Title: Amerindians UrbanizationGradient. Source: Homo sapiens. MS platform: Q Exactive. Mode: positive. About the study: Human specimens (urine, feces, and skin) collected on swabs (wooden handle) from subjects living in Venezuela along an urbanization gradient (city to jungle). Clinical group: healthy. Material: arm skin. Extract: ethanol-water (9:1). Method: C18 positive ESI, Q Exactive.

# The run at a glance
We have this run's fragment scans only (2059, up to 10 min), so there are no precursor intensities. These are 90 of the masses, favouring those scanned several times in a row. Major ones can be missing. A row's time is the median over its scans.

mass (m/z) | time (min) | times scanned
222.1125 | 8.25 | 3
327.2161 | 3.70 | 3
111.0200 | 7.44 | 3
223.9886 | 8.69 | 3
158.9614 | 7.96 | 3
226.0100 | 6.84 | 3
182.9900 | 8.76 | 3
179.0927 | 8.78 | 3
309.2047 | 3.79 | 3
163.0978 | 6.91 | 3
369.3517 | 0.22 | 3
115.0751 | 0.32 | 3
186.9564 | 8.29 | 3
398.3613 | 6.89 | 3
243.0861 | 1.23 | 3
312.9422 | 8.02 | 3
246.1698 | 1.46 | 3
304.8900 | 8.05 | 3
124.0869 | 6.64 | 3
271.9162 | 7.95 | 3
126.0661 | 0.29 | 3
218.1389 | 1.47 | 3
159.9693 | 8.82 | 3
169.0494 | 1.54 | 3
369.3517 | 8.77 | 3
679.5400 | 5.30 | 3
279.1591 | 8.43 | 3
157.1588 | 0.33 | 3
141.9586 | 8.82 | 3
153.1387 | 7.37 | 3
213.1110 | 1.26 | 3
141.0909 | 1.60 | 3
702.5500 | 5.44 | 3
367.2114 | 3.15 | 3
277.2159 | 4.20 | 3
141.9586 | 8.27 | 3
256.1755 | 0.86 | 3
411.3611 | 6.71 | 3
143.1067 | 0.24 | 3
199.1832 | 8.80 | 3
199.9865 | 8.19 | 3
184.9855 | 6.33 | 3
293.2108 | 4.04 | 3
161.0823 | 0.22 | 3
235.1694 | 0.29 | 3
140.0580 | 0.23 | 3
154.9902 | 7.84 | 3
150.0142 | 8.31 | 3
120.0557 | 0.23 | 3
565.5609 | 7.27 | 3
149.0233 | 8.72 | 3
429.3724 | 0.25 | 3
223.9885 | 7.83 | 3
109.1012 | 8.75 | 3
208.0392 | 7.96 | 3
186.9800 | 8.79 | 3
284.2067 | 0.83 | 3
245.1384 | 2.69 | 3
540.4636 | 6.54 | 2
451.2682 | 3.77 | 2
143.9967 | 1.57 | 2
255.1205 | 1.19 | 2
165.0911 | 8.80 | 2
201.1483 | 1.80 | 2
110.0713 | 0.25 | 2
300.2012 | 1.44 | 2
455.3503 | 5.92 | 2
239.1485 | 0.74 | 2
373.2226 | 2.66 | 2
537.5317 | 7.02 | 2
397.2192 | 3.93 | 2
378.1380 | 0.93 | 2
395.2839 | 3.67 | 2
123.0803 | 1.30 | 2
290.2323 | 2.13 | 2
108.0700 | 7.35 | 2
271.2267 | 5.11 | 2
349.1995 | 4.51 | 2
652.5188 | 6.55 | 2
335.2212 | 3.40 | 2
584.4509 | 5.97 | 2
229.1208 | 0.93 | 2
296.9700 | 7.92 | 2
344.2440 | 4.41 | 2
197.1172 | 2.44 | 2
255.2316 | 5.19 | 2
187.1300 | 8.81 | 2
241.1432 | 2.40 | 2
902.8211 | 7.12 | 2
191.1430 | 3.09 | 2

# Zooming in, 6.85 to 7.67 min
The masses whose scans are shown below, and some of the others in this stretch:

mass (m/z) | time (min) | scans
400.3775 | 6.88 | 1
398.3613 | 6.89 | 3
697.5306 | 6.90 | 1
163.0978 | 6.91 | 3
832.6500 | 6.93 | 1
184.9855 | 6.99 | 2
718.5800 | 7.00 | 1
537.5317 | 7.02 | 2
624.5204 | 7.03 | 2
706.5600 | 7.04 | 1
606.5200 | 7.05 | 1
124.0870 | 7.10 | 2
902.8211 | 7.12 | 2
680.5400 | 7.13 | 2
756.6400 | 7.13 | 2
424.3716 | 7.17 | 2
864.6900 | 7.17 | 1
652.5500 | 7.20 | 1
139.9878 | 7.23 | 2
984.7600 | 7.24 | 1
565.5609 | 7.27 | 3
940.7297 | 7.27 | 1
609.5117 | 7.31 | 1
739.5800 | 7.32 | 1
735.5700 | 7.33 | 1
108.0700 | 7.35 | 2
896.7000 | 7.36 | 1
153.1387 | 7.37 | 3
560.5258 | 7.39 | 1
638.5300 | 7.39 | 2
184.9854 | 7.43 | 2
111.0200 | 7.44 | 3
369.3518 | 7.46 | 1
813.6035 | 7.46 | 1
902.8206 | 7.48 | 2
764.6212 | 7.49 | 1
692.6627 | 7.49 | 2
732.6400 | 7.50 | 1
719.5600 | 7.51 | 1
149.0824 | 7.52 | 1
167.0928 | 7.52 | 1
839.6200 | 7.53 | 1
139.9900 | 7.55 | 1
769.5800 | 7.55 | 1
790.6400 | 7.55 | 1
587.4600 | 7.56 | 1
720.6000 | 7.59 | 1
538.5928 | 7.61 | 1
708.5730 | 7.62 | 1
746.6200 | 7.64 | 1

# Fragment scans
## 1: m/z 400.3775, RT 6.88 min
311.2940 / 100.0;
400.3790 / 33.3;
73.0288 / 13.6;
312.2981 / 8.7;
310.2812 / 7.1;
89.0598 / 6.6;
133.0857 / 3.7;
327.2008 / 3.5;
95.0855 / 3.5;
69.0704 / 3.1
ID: Tentatively 2-hydroxyethyl-dimethyl-(2-octadecanoyloxyethyl)azanium, CCCCCCCCCCCCCCCCCC(=O)OCC[N+](C)(C)CCO or a related isomer (C24H50NO3, [M]+).
Structure candidates for C24H50NO3 [M]+, most likely first:
0.42 2-hydroxyethyl-dimethyl-(2-octadecanoyloxyethyl)azanium, CCCCCCCCCCCCCCCCCC(=O)OCC[N+](C)(C)CCO
0.58 something else
Peak formulas, by exact mass:
400.3790 = C24H50NO3+ precursor
311.2940 = C20H39O2+ loss of C4H11NO
73.0288 = C3H5O2+

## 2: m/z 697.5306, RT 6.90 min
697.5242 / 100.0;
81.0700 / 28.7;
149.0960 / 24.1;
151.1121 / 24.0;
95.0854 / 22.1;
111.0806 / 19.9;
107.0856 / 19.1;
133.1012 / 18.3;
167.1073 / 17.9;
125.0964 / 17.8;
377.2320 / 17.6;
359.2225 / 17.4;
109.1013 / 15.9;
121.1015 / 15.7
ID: By mass alone: 109.1013 C8H13+, 107.0856 C8H11+, 95.0854 C7H11+, 81.0700 C6H9+. No confident formula. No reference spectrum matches.

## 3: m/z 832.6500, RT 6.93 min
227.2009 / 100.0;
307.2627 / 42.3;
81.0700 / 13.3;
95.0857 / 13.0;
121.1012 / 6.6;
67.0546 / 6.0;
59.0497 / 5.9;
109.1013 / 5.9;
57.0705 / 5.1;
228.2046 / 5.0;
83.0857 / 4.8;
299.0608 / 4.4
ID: Best ion formula, uncertain: C46H90NO11+.
Peak formulas, by exact mass:
307.2627 = C20H35O2+
299.0608 = C9H15O11+
227.2009 = C14H27O2+
109.1013 = C8H13+
95.0857 = C7H11+
83.0857 = C6H11+
81.0700 = C6H9+
67.0546 = C5H7+
59.0497 = C3H7O+
57.0705 = C4H9+

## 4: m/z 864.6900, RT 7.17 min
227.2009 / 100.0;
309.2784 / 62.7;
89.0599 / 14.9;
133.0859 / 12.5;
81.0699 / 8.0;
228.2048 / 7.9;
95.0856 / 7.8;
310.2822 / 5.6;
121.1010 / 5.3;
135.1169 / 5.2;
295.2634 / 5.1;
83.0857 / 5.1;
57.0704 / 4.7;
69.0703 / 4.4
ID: By mass alone: 135.1169 C10H15+, 95.0856 C7H11+, 89.0599 C4H9O2+, 83.0857 C6H11+, 81.0699 C6H9+. No confident formula. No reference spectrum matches.

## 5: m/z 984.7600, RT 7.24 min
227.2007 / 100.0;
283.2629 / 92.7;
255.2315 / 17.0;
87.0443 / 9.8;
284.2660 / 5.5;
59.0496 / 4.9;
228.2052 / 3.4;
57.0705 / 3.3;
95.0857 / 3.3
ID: Tentatively CCCCCCCCCCCCCCCC(=O)OCCOCCOCCOCCOCCOCCOCCOCCOCCOCCOCCOCCOC(=O)CCCCCCCCCCC or a related isomer (C52H102O15, [M+NH4]+).
Peak formulas, by exact mass:
283.2629 = C18H35O2+
255.2315 = C16H31O2+
227.2007 = C14H27O2+
87.0443 = C4H7O2+
59.0496 = C3H7O+

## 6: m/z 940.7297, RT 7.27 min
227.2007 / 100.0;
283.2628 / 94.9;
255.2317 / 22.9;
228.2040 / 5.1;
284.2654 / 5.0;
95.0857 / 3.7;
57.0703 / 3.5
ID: Tentatively CCCCCCCCCCCCCCCC(=O)OCCOCCOCCOCCOCCOCCOCCOCCOCCOCCOCCOC(=O)CCCCCCCCCCC or a related isomer (C50H98O14, [M+NH4]+). Class: Glycerolipids.
Peak formulas, by exact mass:
283.2628 = C18H35O2+
255.2317 = C16H31O2+
227.2007 = C14H27O2+

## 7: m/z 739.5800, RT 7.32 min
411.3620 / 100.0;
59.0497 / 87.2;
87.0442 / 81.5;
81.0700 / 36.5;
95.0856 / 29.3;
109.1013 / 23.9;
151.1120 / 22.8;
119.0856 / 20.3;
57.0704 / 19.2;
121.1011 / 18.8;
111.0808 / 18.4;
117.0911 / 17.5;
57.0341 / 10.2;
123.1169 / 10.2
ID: By mass alone: 123.1169 C9H15+, 119.0856 C9H11+, 111.0808 C7H11O+, 109.1013 C8H13+, 95.0856 C7H11+, 87.0442 C4H7O2+, 81.0700 C6H9+, 59.0497 C3H7O+, 57.0704 C4H9+, 57.0341 C3H5O+. No confident formula. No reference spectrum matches.

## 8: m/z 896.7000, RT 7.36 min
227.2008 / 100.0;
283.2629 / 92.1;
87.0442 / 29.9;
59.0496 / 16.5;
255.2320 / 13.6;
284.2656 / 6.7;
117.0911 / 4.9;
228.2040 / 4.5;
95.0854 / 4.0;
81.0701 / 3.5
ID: Tentatively CCCCCCCCCCCCCCCC(=O)OCCOCCOCCOCCOCCOCCOCCOCCOCCOCCOC(=O)CCCCCCCCCCC or a related isomer (C48H94O13, [M+NH4]+). Class: Glycerolipids.
Peak formulas, by exact mass:
283.2629 = C18H35O2+
255.2320 = C16H31O2+
227.2008 = C14H27O2+
117.0911 = C6H13O2+
95.0854 = C7H11+
87.0442 = C4H7O2+
59.0496 = C3H7O+

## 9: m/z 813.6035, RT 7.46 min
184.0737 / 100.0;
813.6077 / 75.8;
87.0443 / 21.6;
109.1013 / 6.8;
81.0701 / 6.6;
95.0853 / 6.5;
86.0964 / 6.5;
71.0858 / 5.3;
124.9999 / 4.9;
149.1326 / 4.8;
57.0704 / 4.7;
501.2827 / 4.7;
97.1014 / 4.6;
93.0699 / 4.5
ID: By mass alone: 109.1013 C8H13+, 95.0853 C7H11+, 87.0443 C4H7O2+, 86.0964 C5H12N+, 81.0701 C6H9+, 71.0858 C5H11+. No confident formula. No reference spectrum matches.

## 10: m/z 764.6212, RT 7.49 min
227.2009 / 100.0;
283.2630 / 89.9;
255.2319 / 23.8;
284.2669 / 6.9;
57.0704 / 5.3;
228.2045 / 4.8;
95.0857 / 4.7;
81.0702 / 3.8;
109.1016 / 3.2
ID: Best ion formula, uncertain: C42H86NO10+.
Structure candidates for C42H82O10 [M+NH4]+, most likely first:
0.44 CCCCCCCCCCCCCCCC(=O)OCCOCCOCCOCCOCCOCCOCCOC(=O)CCCCCCCCCCC
0.03 CCCCCCCCCCCCCC(=O)OCCOCCOCCOCCOCCOCCOCCOC(=O)CCCCCCCCCCCCC (in silico)
0.53 something else
Peak formulas, by exact mass:
283.2630 = C18H35O2+
255.2319 = C16H31O2+
227.2009 = C14H27O2+
95.0857 = C7H11+
57.0704 = C4H9+

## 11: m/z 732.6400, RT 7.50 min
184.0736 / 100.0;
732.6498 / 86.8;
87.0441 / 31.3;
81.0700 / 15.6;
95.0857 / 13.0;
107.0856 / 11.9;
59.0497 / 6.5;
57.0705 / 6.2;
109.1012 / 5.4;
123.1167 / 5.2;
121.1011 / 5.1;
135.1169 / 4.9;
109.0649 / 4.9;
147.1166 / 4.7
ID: By mass alone: 123.1167 C9H15+, 109.1012 C8H13+, 107.0856 C8H11+, 95.0857 C7H11+, 87.0441 C4H7O2+, 81.0700 C6H9+, 59.0497 C3H7O+, 57.0705 C4H9+. No confident formula. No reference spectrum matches.

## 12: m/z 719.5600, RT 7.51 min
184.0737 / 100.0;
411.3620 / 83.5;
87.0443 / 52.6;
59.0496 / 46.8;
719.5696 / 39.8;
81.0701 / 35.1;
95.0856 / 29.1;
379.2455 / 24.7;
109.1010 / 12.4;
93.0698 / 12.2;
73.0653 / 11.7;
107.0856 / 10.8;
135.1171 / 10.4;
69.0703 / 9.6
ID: By mass alone: 135.1171 C10H15+, 109.1010 C8H13+, 107.0856 C8H11+, 95.0856 C7H11+, 93.0698 C7H9+, 87.0443 C4H7O2+, 81.0701 C6H9+, 73.0653 C4H9O+, 69.0703 C5H9+, 59.0496 C3H7O+. Candidate ion formulas, none certain: C47H75O5+ 0.37. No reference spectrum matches.

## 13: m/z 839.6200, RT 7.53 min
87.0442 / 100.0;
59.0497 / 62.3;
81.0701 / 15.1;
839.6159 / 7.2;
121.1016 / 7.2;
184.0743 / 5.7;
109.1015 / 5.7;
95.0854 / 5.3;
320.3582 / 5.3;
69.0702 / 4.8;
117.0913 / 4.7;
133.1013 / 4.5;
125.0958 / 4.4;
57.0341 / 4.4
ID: By mass alone: 109.1015 C8H13+, 95.0854 C7H11+, 87.0442 C4H7O2+, 81.0701 C6H9+, 59.0497 C3H7O+. No confident formula. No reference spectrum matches.

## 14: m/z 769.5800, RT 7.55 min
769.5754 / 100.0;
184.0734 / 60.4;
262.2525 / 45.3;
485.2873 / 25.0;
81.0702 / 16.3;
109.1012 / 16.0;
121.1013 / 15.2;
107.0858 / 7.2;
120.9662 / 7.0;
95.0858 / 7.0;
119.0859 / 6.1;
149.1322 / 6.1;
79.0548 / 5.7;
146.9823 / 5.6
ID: By mass alone: 149.1322 C11H17+, 119.0859 C9H11+, 109.1012 C8H13+, 107.0858 C8H11+, 95.0858 C7H11+, 81.0702 C6H9+, 79.0548 C6H7+. No confident formula. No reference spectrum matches.

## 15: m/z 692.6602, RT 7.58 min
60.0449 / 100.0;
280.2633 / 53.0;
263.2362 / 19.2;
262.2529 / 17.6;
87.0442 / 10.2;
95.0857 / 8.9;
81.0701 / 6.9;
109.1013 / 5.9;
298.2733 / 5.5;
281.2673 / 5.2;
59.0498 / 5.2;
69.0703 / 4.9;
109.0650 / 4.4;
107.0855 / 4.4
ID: By mass alone: 109.1013 C8H13+, 95.0857 C7H11+, 87.0442 C4H7O2+, 81.0701 C6H9+, 60.0449 C2H6NO+, 59.0498 C3H7O+. No confident formula. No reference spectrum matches.

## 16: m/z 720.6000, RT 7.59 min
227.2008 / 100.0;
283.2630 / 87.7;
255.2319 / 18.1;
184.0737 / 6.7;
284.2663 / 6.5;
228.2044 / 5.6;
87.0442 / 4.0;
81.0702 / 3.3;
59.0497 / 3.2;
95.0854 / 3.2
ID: Likely CCCCCCCCCCCCCCCC(=O)OCCOCCOCCOCCOCCOCCOC(=O)CCCCCCCCCCC or a close isomer (C40H78O9, [M+NH4]+).
Peak formulas, by exact mass:
283.2630 = C18H35O2+
255.2319 = C16H31O2+
227.2008 = C14H27O2+
87.0442 = C4H7O2+

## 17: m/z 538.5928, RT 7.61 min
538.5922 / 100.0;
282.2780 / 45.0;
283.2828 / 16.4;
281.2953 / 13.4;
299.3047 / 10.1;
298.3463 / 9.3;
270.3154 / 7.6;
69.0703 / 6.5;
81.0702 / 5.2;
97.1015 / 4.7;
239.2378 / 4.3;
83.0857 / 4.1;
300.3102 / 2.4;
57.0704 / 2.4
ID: By mass alone: 97.1015 C7H13+, 83.0857 C6H11+, 81.0702 C6H9+, 69.0703 C5H9+, 57.0704 C4H9+. No confident formula. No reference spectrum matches.

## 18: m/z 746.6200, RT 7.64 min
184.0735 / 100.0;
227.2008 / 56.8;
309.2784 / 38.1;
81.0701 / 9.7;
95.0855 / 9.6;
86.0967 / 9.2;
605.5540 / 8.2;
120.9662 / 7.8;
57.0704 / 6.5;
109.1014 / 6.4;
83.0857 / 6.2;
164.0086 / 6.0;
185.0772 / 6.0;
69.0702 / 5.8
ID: By mass alone: 109.1014 C8H13+, 95.0855 C7H11+, 86.0967 C5H12N+, 83.0857 C6H11+, 81.0701 C6H9+, 69.0702 C5H9+, 57.0704 C4H9+. No confident formula. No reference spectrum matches.

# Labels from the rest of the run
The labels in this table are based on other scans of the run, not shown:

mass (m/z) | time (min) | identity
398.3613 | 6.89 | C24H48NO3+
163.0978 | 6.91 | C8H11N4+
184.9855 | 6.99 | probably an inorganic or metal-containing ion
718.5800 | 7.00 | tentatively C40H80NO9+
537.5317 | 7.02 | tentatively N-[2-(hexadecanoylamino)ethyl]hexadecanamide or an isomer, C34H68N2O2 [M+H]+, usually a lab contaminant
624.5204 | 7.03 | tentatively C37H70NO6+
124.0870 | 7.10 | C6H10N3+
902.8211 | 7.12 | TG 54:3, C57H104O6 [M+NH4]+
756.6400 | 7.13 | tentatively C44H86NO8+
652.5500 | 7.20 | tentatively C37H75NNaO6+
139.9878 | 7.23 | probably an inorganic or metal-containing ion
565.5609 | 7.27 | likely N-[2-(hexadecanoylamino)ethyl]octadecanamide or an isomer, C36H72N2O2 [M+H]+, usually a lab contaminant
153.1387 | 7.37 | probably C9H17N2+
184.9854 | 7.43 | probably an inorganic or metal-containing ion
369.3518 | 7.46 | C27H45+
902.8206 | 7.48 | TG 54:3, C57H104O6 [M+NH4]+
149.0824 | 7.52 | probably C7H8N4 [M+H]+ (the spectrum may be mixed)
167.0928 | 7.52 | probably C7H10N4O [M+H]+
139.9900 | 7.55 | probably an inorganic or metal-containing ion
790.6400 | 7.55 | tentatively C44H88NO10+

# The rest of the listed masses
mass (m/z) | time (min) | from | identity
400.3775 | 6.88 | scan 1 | tentatively 2-hydroxyethyl-dimethyl-(2-octadecanoyloxyethyl)azanium or an isomer, C24H50NO3 [M]+, usually a lab contaminant
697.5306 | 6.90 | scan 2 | unknown
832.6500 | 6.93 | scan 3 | tentatively C46H90NO11+
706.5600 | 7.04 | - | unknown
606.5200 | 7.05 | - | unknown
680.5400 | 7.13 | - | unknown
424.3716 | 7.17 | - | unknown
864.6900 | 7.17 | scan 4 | unknown
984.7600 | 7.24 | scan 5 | tentatively CCCCCCCCCCCCCCCC(=O)OCCOCCOCCOCCOCCOCCOCCOCCOCCOCCOCCOCCOC(=O)CCCCCCCCCCC or an isomer, C52H102O15 [M+NH4]+, usually a lab contaminant
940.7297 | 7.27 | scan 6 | tentatively CCCCCCCCCCCCCCCC(=O)OCCOCCOCCOCCOCCOCCOCCOCCOCCOCCOCCOC(=O)CCCCCCCCCCC or an isomer, C50H98O14 [M+NH4]+, usually a lab contaminant
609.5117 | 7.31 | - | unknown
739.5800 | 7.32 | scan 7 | unknown
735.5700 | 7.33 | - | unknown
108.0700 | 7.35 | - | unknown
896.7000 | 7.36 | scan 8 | tentatively CCCCCCCCCCCCCCCC(=O)OCCOCCOCCOCCOCCOCCOCCOCCOCCOCCOC(=O)CCCCCCCCCCC or an isomer, C48H94O13 [M+NH4]+, usually a lab contaminant
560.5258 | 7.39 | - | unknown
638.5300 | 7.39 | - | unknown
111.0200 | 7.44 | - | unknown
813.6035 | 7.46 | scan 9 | unknown
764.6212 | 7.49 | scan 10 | tentatively C42H86NO10+
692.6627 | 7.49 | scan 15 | unknown
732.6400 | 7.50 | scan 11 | unknown
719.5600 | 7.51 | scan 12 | unknown
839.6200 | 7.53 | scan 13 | unknown
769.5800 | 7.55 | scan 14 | unknown
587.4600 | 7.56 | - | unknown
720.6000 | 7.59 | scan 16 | likely CCCCCCCCCCCCCCCC(=O)OCCOCCOCCOCCOCCOCCOC(=O)CCCCCCCCCCC or an isomer, C40H78O9 [M+NH4]+, usually a lab contaminant
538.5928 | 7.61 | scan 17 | unknown
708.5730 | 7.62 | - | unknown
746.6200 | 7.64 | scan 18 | unknown